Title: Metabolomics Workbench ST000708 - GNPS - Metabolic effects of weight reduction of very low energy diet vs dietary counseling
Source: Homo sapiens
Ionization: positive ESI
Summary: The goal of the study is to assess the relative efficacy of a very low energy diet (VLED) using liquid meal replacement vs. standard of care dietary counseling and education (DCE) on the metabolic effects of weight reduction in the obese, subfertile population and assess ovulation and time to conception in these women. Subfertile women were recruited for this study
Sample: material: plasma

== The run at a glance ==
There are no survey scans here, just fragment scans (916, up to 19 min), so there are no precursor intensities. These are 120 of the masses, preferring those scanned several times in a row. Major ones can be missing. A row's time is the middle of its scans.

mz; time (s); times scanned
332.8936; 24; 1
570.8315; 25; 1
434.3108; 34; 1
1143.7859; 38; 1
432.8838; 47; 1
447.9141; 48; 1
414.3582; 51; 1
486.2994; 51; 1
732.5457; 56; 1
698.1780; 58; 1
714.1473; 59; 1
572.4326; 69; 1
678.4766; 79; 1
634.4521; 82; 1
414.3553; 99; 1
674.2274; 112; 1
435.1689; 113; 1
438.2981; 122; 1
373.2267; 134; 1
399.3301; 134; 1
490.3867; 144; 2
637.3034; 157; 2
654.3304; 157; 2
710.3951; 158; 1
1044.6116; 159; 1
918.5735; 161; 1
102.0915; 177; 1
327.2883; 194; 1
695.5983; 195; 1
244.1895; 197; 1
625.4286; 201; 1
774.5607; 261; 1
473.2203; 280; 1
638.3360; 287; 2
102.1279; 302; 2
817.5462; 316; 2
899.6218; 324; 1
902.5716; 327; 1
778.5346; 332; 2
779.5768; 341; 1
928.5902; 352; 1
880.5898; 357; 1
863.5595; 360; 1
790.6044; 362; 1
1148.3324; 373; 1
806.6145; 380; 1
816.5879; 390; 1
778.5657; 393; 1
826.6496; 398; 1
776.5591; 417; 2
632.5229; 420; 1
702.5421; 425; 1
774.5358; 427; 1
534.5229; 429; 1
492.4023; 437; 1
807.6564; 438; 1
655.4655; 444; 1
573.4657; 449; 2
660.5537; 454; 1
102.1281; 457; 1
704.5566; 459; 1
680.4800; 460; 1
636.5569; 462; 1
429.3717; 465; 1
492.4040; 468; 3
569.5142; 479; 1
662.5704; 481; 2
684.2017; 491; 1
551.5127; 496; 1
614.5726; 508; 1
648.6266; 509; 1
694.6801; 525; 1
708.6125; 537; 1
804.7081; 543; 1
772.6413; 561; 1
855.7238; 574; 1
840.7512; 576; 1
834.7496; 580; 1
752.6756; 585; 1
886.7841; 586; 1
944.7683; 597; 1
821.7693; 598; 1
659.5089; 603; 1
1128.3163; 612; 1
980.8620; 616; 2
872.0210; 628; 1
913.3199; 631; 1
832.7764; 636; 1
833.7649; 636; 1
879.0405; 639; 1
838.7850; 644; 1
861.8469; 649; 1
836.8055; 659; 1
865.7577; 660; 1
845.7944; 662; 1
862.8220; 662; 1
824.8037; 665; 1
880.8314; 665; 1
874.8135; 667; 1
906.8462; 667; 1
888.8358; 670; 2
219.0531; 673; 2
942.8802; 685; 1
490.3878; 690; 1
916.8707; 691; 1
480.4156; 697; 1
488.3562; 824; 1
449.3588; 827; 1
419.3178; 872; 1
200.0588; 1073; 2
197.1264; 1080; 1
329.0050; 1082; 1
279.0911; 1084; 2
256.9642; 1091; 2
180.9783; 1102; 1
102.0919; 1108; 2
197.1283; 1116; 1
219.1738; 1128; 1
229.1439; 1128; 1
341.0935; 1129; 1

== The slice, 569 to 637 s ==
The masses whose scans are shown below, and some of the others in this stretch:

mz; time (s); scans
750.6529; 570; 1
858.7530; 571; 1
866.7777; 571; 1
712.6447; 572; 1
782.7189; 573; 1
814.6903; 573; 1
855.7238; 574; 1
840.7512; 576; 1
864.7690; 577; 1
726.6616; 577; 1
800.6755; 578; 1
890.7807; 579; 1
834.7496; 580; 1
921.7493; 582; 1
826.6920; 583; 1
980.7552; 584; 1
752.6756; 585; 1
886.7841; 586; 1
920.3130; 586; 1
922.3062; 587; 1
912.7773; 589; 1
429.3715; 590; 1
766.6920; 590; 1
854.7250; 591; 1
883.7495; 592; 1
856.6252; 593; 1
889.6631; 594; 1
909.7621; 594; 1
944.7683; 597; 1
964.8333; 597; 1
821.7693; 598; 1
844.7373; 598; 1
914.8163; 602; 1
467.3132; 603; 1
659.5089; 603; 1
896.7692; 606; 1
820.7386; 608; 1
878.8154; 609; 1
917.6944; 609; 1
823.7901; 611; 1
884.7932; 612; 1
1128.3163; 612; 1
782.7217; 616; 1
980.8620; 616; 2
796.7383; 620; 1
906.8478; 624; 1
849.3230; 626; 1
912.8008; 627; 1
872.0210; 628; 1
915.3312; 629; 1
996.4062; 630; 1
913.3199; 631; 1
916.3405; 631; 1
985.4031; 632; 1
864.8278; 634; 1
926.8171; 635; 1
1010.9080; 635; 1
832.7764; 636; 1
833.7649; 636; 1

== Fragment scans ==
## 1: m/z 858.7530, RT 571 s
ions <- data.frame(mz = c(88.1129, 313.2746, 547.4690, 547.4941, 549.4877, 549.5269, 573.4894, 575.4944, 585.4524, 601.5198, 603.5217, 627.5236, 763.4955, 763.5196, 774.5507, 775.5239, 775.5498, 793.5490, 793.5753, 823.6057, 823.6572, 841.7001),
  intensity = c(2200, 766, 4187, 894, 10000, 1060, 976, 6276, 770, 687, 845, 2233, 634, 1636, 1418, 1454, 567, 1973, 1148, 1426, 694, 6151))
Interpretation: Tentative composition C54H100NO6+.

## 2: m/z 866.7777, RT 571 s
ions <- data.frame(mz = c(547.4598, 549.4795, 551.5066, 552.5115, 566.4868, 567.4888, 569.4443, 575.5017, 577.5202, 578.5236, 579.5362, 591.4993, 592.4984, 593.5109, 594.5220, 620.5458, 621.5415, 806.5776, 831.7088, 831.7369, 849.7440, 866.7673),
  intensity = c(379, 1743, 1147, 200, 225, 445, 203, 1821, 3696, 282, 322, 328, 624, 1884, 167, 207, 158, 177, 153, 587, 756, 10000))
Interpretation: Ion formula C53H104NO7+; adduct and structure open. This scan alone may not settle the call.

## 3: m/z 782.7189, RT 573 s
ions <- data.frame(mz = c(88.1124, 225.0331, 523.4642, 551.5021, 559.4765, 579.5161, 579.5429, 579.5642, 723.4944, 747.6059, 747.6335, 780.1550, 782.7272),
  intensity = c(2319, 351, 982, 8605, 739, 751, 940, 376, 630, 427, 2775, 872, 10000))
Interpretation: Tentative composition C48H96NO6+. (p = 0.73).
Peak formulas, by exact mass:
  782.7272 C48H96NO6+ precursor
  551.5021 C35H67O4+

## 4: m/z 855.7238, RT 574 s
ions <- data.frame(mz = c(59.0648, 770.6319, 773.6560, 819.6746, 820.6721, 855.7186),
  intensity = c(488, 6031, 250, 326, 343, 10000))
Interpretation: Tentative composition C54H96NO6+. The selected precursor is its M+1 isotope peak. (p = 0.69)

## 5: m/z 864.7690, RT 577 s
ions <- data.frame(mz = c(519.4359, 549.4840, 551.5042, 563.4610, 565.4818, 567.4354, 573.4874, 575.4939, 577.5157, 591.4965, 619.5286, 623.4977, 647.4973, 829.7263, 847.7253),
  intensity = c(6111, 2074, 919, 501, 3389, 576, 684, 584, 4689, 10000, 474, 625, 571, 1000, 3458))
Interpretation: Tentative composition C53H102NO7+.
Peak formulas, by exact mass:
  829.7263 C53H97O6+ loss of H2O + NH3
  619.5286 C39H71O5+
  591.4965 C37H67O5+
  577.5157 C37H69O4+
  565.4818 C35H65O5+
  551.5042 C35H67O4+
  549.4840 C35H65O4+

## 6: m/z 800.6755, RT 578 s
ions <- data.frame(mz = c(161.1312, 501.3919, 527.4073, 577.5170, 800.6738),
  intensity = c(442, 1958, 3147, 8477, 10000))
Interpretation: Tentative composition C50H90NO6+.
Peak formulas, by exact mass:
  800.6738 C50H90NO6+ precursor
  577.5170 C37H69O4+
  527.4073 C34H55O4+
  501.3919 C32H53O4+

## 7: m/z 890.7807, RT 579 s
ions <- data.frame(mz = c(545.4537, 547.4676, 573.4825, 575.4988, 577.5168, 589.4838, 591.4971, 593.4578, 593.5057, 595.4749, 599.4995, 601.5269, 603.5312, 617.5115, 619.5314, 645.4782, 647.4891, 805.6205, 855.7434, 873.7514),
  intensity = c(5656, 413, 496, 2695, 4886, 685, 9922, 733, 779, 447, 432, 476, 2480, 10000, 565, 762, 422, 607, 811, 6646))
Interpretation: Tentative composition C55H104NO7+.
Peak formulas, by exact mass:
  873.7514 C55H101O7+ loss of NH3
  855.7434 C55H99O6+ loss of H2O + NH3
  619.5314 C39H71O5+
  617.5115 C39H69O5+
  603.5312 C39H71O4+
  591.4971 C37H67O5+
  589.4838 C37H65O5+
  577.5168 C37H69O4+
  545.4537 C35H61O4+

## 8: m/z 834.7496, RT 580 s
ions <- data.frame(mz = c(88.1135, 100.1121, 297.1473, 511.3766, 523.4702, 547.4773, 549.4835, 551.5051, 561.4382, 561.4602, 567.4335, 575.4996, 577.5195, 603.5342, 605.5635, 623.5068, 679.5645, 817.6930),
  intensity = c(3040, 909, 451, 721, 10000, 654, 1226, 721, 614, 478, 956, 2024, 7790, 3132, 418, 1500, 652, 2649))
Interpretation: Tentative composition C52H100NO6+. (p = 0.63).
Peak formulas, by exact mass:
  603.5342 C39H71O4+
  577.5195 C37H69O4+
  575.4996 C37H67O4+
  551.5051 C35H67O4+
  523.4702 C33H63O4+

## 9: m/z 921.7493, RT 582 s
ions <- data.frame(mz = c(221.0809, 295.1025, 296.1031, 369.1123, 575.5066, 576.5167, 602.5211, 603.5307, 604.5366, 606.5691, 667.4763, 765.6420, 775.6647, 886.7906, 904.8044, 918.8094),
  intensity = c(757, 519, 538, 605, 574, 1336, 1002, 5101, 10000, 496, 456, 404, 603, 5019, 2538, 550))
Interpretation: Tentative composition C57H102NaO7+.
Peak formulas, by exact mass:
  221.0809 C12H13O4+

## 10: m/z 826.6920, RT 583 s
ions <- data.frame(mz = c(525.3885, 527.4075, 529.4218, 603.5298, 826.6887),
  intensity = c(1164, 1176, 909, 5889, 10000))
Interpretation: Tentative composition C50H93NNaO6+. Another ion of the same compound would help confirm this. (p = 0.53).
Peak formulas, by exact mass:
  826.6887 C50H93NNaO6+ precursor
  603.5298 C37H72NaO4+
  527.4075 C32H56NaO4+
  525.3885 C32H54NaO4+

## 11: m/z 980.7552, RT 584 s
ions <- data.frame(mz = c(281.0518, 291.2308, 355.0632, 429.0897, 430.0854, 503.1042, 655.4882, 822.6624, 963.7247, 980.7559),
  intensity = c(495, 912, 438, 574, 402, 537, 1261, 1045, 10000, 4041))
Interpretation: Tentative composition C58H103NNaO9+. Another ion of the same compound would help confirm this. (p = 0.77).
Peak formulas, by exact mass:
  980.7559 C58H103NNaO9+ precursor
  963.7247 C58H100NaO9+ loss of NH3
  822.6624 C52H88NO6+
  655.4882 C39H68NaO6+
  291.2308 C19H31O2+

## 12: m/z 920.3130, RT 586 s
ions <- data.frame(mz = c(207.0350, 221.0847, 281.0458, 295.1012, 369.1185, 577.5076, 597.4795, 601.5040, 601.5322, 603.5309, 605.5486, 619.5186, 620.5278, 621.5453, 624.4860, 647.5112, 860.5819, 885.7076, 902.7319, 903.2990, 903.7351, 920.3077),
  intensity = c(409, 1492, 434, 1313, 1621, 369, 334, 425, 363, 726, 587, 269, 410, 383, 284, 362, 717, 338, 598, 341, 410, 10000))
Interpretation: Likely siloxane background ion. This scan alone may not settle the call. (p = 0.93)

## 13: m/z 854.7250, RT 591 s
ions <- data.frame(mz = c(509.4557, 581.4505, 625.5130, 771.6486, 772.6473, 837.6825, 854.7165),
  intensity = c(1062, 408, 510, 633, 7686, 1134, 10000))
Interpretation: Tentative composition C54H96NO6+. (p = 0.77). Class: Glycerolipids. This scan alone may not settle the call.
Peak formulas, by exact mass:
  854.7165 C54H96NO6+ precursor
  772.6473 C48H86NO6+ loss of C6H10
  771.6486 C49H87O6+ loss of C5H9N
  509.4557 C32H61O4+

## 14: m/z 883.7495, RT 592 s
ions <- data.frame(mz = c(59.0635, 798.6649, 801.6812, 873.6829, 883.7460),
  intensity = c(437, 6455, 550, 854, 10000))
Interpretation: Tentative composition C55H99N2O6+. Another ion of the same compound would help confirm this.

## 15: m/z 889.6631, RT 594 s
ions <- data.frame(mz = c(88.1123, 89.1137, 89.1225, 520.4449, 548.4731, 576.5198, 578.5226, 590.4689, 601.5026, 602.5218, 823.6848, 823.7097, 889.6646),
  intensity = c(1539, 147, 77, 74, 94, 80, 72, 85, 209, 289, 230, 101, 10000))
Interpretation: Tentative composition C55H94KO6+. Another ion of the same compound would help confirm this.

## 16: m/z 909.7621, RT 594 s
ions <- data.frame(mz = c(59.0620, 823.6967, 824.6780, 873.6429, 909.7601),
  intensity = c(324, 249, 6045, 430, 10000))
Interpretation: Tentative composition C57H101N2O6+. Another ion of the same compound would help confirm this.

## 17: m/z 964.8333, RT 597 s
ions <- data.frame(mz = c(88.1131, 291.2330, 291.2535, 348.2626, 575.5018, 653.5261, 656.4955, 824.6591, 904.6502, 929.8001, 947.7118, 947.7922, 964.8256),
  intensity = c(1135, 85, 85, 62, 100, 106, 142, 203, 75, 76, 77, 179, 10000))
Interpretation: Tentative composition C62H110NO6+.

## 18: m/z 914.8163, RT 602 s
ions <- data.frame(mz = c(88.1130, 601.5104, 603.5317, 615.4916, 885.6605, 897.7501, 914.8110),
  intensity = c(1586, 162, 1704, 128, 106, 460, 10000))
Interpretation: Tentative composition C58H108NO6+. This scan alone may not settle the call.

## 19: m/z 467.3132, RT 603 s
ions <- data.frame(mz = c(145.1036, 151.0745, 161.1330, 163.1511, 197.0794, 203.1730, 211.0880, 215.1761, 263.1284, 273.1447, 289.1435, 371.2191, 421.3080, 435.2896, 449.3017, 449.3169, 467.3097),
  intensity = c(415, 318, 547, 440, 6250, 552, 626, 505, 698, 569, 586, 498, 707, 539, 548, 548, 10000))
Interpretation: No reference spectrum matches. Formula: undetermined. Precursor loses CH2O2 to 421.3080. Small ions: 161.1330 C12H17+.

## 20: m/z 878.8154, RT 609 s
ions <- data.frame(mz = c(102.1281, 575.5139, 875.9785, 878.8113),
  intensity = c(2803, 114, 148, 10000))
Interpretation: Tentative composition C55H108NO6+. This scan alone may not settle the call. (p = 0.80)

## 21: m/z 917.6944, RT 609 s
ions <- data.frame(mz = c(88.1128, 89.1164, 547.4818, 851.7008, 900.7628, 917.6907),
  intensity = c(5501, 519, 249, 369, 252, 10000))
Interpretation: Tentative composition C57H98KO6+. Another ion of the same compound would help confirm this.

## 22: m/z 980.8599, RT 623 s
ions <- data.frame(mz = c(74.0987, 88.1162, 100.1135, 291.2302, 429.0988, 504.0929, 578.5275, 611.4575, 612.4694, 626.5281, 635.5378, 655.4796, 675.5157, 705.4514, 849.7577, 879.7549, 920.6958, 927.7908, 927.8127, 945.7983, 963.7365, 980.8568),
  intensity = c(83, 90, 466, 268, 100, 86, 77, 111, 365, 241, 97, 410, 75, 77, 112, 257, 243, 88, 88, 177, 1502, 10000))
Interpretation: Tentative composition C61H115NNaO6+. Another ion of the same compound would help confirm this.

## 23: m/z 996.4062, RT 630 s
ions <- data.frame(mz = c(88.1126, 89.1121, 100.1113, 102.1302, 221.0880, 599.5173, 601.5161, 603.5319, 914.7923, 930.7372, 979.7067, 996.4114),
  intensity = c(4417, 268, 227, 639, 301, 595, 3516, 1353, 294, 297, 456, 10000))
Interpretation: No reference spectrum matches. Formula: undetermined. Small ions: 100.1113 C6H14N+, 88.1126 C5H14N+.

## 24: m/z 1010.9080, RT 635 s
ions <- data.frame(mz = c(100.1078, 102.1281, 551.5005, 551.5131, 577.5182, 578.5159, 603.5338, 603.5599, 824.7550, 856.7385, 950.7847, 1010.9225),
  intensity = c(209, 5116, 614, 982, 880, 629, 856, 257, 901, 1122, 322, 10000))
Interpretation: Tentative composition C65H120NO6+. (p = 0.73). Class: Glycerolipids.
Peak formulas, by exact mass:
  856.7385 C54H98NO6+
  603.5338 C39H71O4+
  578.5159 C36H68NO4+
  577.5182 C37H69O4+

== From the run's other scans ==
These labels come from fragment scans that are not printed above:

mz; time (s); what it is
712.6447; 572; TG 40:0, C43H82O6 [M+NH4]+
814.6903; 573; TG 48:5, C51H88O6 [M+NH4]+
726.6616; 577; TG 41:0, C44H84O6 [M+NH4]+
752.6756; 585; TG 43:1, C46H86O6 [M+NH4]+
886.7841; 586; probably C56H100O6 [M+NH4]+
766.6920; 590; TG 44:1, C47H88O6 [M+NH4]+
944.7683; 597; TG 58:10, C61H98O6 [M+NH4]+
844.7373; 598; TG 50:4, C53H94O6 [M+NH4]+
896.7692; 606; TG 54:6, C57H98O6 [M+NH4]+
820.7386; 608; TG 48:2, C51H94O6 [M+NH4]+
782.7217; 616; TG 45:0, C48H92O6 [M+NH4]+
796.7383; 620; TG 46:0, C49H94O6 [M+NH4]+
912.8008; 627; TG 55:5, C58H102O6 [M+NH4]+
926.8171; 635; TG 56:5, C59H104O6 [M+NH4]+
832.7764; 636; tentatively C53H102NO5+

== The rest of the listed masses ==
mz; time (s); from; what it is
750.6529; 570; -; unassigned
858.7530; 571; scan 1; tentatively C54H100NO6+
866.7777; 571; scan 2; probably C53H104NO7+
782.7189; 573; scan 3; tentatively C48H96NO6+
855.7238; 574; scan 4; perhaps an isotope peak of C54H96NO6+
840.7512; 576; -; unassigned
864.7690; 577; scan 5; tentatively C53H102NO7+
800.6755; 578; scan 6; tentatively C50H90NO6+
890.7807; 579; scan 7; tentatively C55H104NO7+
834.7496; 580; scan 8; tentatively C52H100NO6+
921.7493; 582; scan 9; tentatively C57H102NaO7+
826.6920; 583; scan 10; tentatively C50H93NNaO6+
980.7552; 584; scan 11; tentatively C58H103NNaO9+
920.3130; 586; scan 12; probably a siloxane background ion
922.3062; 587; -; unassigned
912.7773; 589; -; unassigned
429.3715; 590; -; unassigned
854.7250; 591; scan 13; tentatively C54H96NO6+
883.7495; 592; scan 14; tentatively C55H99N2O6+
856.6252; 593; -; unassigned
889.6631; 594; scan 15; tentatively C55H94KO6+
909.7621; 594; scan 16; tentatively C57H101N2O6+
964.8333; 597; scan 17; tentatively C62H110NO6+
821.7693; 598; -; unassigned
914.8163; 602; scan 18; tentatively C58H108NO6+
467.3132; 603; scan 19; unassigned
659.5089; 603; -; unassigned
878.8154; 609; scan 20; tentatively C55H108NO6+
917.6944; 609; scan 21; tentatively C57H98KO6+
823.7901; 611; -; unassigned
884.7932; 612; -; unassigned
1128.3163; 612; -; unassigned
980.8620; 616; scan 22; tentatively C61H115NNaO6+
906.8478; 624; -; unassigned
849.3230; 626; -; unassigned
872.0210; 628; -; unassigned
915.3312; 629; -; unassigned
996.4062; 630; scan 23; unassigned
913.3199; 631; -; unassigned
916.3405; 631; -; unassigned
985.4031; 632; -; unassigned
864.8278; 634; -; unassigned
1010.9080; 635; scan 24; tentatively C65H120NO6+
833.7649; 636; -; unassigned